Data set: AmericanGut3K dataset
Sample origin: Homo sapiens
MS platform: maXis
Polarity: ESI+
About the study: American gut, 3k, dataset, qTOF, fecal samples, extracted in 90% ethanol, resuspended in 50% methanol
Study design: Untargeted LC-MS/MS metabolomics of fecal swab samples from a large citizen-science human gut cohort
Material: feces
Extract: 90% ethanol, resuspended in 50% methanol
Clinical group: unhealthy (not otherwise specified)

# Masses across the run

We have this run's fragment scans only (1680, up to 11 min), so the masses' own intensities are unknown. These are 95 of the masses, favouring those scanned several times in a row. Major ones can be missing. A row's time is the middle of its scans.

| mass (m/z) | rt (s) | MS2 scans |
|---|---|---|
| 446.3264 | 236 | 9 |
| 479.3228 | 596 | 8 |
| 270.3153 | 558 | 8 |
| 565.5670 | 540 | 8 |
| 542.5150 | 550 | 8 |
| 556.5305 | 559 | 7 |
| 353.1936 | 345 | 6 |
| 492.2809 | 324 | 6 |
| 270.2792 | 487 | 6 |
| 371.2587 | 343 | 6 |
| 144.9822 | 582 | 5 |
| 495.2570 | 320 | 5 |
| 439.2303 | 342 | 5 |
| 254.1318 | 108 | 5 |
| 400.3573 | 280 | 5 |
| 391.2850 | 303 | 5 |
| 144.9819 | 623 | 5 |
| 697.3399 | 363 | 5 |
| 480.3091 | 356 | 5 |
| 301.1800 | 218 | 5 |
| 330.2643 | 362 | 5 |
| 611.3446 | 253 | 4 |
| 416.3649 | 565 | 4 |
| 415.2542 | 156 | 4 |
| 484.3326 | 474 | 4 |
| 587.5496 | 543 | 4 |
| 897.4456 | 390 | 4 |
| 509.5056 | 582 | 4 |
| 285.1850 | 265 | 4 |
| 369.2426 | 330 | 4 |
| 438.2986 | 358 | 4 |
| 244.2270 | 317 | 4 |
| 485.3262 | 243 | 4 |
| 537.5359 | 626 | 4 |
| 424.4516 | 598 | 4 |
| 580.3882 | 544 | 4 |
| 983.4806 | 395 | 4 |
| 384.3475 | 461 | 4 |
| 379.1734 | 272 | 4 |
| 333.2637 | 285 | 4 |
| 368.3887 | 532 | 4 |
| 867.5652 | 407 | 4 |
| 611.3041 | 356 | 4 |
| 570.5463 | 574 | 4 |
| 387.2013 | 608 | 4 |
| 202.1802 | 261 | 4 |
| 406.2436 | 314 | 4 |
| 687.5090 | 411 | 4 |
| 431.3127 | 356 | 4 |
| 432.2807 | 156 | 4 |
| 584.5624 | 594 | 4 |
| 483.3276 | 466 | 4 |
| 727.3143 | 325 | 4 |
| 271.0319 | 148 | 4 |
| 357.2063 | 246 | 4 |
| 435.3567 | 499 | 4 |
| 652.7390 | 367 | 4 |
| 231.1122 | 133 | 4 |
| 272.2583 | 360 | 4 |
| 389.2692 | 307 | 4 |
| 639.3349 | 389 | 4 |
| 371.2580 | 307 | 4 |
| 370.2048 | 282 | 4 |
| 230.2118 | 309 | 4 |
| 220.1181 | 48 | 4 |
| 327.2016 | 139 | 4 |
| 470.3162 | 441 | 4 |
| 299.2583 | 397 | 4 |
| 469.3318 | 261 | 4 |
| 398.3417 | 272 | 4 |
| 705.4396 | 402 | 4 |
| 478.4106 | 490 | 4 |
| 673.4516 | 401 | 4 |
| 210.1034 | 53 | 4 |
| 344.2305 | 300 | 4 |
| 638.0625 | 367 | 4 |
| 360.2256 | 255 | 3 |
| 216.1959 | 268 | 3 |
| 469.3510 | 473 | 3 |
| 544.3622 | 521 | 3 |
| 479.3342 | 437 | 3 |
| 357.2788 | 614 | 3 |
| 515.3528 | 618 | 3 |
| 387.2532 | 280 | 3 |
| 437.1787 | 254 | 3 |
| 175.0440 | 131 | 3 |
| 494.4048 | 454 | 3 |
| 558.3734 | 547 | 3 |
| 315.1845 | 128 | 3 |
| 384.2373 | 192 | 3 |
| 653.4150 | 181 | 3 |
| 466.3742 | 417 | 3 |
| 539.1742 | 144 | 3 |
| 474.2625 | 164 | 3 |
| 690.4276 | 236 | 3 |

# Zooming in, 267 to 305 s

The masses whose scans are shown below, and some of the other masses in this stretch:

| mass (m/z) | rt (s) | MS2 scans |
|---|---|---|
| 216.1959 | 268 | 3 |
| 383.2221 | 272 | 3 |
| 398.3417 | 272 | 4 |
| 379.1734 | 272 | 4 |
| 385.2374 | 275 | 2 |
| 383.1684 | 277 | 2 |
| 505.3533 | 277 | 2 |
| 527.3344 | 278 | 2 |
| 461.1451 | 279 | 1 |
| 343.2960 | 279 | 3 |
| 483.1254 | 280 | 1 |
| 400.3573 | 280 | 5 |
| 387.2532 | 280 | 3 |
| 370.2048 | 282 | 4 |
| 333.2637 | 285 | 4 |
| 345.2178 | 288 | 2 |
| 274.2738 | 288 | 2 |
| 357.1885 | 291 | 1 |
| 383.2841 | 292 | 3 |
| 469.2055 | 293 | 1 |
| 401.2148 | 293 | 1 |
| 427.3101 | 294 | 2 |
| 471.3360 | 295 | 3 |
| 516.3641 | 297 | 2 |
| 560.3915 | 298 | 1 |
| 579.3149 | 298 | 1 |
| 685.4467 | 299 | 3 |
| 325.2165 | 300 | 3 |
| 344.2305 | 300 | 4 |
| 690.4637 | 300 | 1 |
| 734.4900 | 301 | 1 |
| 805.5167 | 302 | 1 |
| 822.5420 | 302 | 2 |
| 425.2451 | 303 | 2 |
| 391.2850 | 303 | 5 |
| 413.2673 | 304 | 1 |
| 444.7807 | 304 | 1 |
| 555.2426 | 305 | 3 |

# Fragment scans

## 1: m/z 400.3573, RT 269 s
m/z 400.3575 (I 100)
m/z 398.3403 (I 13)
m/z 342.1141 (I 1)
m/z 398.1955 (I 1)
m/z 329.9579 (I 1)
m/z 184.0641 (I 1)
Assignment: Ion formula probably C27H46NO+.

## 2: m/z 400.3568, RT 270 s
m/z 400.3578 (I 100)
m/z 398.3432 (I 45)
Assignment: The ion is C27H46NO+. A better scan would help confirm this.

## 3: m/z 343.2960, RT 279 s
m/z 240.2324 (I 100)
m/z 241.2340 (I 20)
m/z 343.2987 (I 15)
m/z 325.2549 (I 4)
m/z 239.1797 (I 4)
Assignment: The ion is C19H39N2O3+. Confidence 0.97.
Peak assignments:
240.2324: C15H30NO+
343.2987: C19H39N2O3+ (precursor)

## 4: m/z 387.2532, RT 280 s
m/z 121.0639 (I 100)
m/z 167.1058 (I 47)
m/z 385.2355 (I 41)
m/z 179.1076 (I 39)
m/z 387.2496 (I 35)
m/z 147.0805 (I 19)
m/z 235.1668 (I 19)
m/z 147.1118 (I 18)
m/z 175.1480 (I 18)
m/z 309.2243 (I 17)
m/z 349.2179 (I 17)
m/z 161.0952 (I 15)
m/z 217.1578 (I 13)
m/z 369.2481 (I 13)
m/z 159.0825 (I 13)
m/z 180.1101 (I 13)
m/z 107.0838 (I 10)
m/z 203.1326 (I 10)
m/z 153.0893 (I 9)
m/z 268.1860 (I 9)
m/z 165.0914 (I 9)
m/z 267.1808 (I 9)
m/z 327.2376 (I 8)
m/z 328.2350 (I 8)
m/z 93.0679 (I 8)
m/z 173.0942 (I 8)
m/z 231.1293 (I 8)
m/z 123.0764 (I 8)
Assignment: Likely formula C24H34O4 ([M+H]+, ion C24H35O4+). Confidence 0.92.
Peak assignments:
121.0639: C8H9O+
147.0805: C10H11O+
161.0952: C11H13O+
165.0914: C10H13O2+
167.1058: C10H15O2+
175.1480: C13H19+
217.1578: C15H21O+
387.2496: C24H35O4+ (precursor)

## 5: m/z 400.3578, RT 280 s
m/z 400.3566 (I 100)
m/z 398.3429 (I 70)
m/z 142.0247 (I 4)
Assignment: The ion is C27H46NO+. A better scan would help confirm this.

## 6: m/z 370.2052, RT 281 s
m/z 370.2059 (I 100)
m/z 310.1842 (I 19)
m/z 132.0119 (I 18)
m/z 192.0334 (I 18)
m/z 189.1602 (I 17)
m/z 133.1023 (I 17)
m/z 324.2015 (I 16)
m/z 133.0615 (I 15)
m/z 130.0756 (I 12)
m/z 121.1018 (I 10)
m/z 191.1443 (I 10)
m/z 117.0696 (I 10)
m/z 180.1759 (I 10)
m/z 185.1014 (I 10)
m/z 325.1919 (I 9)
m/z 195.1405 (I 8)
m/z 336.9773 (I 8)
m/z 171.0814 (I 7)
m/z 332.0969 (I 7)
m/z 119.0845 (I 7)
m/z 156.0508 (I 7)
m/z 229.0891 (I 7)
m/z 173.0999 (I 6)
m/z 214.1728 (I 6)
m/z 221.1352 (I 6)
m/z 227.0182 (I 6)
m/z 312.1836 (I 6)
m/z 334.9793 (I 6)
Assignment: Ion formula probably C19H32NO4S+. A better scan would help confirm this.

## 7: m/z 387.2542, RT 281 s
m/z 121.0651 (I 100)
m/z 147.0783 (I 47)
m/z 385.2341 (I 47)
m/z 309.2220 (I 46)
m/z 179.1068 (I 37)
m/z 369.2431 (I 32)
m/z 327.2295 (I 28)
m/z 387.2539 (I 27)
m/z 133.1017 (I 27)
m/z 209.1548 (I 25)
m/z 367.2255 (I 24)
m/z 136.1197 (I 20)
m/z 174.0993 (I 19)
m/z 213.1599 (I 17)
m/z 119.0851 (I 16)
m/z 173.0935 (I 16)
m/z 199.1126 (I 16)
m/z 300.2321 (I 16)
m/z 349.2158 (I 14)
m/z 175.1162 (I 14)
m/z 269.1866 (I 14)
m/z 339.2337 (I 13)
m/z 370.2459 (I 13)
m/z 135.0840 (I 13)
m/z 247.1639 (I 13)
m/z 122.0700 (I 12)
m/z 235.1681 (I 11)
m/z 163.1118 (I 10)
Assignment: Ion formula probably C24H35O4+.

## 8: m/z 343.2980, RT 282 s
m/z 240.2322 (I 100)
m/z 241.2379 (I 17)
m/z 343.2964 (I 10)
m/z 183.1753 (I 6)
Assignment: Ion formula probably C22H40NaO+. This ion alone may not settle the call. Some main peaks are unassigned, so the spectrum may be mixed.

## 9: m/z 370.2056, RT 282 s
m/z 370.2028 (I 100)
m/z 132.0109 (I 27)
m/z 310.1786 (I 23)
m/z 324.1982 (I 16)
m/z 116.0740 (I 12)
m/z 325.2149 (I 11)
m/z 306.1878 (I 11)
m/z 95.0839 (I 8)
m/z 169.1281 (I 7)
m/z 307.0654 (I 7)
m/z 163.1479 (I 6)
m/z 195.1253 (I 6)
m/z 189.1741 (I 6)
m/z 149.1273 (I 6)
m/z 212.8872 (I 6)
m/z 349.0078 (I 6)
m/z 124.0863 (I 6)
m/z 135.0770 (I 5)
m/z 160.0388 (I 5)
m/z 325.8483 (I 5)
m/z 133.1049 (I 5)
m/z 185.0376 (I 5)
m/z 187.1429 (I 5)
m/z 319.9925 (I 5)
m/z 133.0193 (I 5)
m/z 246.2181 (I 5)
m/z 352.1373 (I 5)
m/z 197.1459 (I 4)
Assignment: Ion formula probably C19H32NO4S+. A better scan would help confirm this.

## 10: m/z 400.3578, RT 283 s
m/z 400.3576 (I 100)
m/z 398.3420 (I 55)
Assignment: The ion is C27H46NO+. A better scan would help confirm this.

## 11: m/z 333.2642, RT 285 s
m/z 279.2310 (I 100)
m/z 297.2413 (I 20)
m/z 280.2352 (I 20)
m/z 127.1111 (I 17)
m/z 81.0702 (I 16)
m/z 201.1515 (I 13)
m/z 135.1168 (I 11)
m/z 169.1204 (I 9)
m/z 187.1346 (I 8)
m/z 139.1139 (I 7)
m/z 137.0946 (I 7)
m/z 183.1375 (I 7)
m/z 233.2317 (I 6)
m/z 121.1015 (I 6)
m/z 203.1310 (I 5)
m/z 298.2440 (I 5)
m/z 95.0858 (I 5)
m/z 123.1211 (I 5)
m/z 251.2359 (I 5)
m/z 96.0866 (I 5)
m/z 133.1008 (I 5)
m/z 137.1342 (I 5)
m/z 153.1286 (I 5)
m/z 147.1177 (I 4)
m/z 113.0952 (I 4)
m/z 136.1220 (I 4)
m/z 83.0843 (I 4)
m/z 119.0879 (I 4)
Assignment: Likely formula C18H36O5 ([M+H]+, ion C18H37O5+). Confidence 0.97.
Ranked candidates for C18H36O5 [M+H]+:
10,11,12-trihydroxyoctadecanoic acid, CCCCCCC(O)C(O)C(O)CCCCCCCCC(=O)O 0.09
9,11,12-trihydroxyoctadecanoic acid, CCCCCCC(O)C(O)CC(O)CCCCCCCC(=O)O 0.04
9,10,12-trihydroxyoctadecanoic acid, CCCCCCC(O)CC(O)C(O)CCCCCCCC(=O)O 0.04
Isophloionolic acid, O=C(O)CCCCCCCC(O)C(O)CCCCCCCCO 0.03
not listed 0.80
Peak assignments:
81.0702: C6H9+
83.0843: C6H11+
95.0858: C7H11+
113.0952: C7H13O+
121.1015: C9H13+
127.1111: C8H15O+
133.1008: C10H13+
135.1168: C10H15+
183.1375: C11H19O2+
251.2359: C17H31O+
279.2310: C18H31O2+ (loss of 3 H2O)
297.2413: C18H33O3+ (loss of 2 H2O)

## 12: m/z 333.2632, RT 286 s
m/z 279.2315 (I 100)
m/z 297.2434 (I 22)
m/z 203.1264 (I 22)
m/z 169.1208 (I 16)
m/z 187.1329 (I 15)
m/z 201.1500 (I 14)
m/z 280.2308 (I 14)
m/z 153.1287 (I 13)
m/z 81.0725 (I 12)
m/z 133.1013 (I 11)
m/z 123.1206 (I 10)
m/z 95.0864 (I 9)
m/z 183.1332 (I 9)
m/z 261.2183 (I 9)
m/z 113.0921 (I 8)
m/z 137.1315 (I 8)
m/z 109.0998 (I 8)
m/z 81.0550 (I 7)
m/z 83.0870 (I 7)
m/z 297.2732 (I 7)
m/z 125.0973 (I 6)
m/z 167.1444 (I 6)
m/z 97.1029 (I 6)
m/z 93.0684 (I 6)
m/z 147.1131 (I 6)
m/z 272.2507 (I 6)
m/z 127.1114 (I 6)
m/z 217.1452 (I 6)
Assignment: Likely formula C18H36O5 ([M+H]+, ion C18H37O5+). A better scan would help confirm this. Confidence 0.76.
Peak assignments:
127.1114: C8H15O+
133.1013: C10H13+
137.1315: C10H17+
169.1208: C10H17O2+
187.1329: C10H19O3+
203.1264: C10H19O4+
279.2315: C18H31O2+ (loss of 3 H2O)
297.2434: C18H33O3+ (loss of 2 H2O)

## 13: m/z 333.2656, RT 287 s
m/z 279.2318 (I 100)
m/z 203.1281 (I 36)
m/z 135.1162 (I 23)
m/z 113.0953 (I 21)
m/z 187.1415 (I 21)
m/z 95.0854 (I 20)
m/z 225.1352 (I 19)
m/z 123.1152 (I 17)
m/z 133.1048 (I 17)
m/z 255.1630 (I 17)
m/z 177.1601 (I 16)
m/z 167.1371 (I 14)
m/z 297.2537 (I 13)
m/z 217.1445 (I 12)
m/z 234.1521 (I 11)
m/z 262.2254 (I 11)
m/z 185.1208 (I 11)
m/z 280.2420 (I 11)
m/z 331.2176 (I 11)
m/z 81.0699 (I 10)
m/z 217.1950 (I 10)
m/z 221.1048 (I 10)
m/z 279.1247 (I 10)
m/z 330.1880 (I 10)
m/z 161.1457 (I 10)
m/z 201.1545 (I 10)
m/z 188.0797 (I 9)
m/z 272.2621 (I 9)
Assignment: Ion formula probably C18H37O5+. A better scan would help confirm this.

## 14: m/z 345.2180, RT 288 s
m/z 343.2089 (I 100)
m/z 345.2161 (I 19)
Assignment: Ion formula probably C20H29N2O3+. A better scan would help confirm this. Some main peaks are unassigned, so the spectrum may be mixed.

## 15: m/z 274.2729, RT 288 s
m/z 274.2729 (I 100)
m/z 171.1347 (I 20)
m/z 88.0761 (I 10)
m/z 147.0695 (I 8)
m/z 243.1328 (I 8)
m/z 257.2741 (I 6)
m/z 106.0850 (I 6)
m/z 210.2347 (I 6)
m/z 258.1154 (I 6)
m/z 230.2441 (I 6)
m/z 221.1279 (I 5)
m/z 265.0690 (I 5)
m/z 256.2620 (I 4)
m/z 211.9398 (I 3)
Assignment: The ion is C16H36NO2+. A better scan would help confirm this.

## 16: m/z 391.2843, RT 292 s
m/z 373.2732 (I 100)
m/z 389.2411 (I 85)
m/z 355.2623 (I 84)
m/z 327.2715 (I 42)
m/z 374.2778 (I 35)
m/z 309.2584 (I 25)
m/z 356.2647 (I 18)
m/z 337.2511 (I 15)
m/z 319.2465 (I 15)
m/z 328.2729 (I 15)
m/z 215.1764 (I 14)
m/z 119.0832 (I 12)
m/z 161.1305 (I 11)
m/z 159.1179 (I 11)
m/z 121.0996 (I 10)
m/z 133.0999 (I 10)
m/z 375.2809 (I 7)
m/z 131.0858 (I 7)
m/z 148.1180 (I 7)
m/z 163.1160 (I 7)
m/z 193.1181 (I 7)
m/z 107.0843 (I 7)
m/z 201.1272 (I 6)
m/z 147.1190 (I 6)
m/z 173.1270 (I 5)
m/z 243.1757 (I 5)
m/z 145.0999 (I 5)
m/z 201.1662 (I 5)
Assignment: The ion is C24H39O4+. A better scan would help confirm this.

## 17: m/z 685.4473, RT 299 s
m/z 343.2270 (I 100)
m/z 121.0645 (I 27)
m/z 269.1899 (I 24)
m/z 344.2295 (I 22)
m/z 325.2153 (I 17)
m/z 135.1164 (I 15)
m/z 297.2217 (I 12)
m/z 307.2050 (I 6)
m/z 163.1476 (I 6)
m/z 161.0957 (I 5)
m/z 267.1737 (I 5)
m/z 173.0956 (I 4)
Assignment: The ion is C44H61O6+. Confidence 0.93.
Peak assignments:
121.0645: C8H9O+
135.1164: C10H15+
161.0957: C11H13O+
163.1476: C12H19+
173.0956: C12H13O+
267.1737: C19H23O+
269.1899: C19H25O+
297.2217: C21H29O+
307.2050: C22H27O+
325.2153: C22H29O2+
343.2270: C22H31O3+

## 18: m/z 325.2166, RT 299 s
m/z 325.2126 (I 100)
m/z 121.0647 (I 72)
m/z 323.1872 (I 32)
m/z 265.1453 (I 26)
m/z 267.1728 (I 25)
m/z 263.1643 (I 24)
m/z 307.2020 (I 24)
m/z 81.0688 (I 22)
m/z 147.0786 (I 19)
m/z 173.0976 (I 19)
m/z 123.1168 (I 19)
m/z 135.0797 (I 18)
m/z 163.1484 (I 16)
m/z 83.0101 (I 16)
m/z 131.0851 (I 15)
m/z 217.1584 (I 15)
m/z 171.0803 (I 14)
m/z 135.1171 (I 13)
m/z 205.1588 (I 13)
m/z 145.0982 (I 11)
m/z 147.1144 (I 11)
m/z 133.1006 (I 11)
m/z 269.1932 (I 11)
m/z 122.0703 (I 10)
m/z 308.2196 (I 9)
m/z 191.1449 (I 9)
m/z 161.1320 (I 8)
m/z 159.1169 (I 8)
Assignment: The ion is C22H29O2+. Confidence 1.00. Likely class: Steroids and steroid derivatives.
Ranked candidates:
3-oxo-23,24-bisnorchola-1,4-dien-22-oate, CC(C(=O)O)C1CCC2C3CCC4=CC(=O)C=CC4(C)C3CCC12C as [M+H-H2O]+ 0.11
CC12C=CC(=O)C=C1CCC1C2CCC2(C)C1CCC21CCC1=O as [M+H]+ 0.06
not listed 0.83
Peak assignments:
81.0688: C6H9+
121.0647: C8H9O+
123.1168: C9H15+
131.0851: C10H11+
133.1006: C10H13+
135.0797: C9H11O+
135.1171: C10H15+
159.1169: C12H15+
161.1320: C12H17+
163.1484: C12H19+
171.0803: C12H11O+
205.1588: C14H21O+
217.1584: C15H21O+
267.1728: C19H23O+ (loss of C3H6O)
325.2126: C22H29O2+ (precursor)

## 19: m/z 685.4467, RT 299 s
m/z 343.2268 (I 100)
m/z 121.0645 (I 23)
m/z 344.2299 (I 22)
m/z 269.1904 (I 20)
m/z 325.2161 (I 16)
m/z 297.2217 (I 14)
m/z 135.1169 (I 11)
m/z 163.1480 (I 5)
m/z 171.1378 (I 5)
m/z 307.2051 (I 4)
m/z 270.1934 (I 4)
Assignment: The ion is C44H61O6+. Confidence 0.93.
Peak assignments:
121.0645: C8H9O+
135.1169: C10H15+
163.1480: C12H19+
171.1378: C10H19O2+
269.1904: C19H25O+
297.2217: C21H29O+
307.2051: C22H27O+
325.2161: C22H29O2+
343.2268: C22H31O3+

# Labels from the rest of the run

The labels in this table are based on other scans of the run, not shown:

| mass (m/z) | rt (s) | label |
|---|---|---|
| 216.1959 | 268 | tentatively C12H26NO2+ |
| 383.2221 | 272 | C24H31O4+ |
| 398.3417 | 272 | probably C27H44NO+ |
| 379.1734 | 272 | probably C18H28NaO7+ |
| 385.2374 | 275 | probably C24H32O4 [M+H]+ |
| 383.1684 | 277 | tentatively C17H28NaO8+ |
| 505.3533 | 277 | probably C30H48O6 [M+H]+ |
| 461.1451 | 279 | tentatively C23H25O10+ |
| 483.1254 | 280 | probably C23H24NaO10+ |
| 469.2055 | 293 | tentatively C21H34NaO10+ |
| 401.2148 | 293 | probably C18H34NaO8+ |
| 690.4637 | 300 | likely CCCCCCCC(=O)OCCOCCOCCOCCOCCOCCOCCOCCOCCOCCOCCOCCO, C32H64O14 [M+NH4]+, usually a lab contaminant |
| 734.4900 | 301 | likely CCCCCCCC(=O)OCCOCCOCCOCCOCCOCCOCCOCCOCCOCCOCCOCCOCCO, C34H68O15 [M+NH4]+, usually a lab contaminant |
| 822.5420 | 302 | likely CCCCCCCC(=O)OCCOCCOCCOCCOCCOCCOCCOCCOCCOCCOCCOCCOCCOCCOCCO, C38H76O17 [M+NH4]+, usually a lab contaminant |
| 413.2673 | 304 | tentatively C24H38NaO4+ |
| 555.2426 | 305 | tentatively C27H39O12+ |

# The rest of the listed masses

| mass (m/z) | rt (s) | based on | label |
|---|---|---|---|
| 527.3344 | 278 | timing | probably [M+Na]+ of the molecule that gives 505.3533 (C30H48O6) |
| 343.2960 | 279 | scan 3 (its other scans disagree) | C19H39N2O3+ |
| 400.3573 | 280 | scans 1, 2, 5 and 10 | tentatively C27H46NO+ |
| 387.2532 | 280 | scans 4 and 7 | probably C24H34O4 [M+H]+ |
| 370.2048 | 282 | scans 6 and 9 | tentatively C19H32NO4S+ |
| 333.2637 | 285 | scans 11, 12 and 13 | probably C18H36O5 [M+H]+ |
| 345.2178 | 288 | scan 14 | tentatively C20H29N2O3+ (the spectrum may be mixed) |
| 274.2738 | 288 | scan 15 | probably C16H36NO2+ |
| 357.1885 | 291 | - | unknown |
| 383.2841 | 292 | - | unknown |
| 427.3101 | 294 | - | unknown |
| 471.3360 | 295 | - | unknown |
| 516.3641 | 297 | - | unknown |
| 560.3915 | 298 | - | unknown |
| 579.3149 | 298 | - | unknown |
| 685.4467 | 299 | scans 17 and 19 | C44H61O6+ |
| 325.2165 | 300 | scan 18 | C22H29O2+ |
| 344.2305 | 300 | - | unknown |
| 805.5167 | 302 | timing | probably [M+H]+ of the molecule that gives 822.5420 (C38H76O17), usually a lab contaminant |
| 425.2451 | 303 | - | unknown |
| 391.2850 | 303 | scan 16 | probably C24H39O4+ |
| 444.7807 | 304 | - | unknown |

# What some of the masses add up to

- At 277 s, 2 masses probably come from one molecule, C30H48O6: 505.3533 [M+H]+ and 527.3344 [M+Na]+.
- At 302 s, 2 masses probably come from one molecule, likely CCCCCCCC(=O)OCCOCCOCCOCCOCCOCCOCCOCCOCCOCCOCCOCCOCCOCCOCCO (C38H76O17), usually a lab contaminant: 822.5420 [M+NH4]+ and 805.5167 [M+H]+.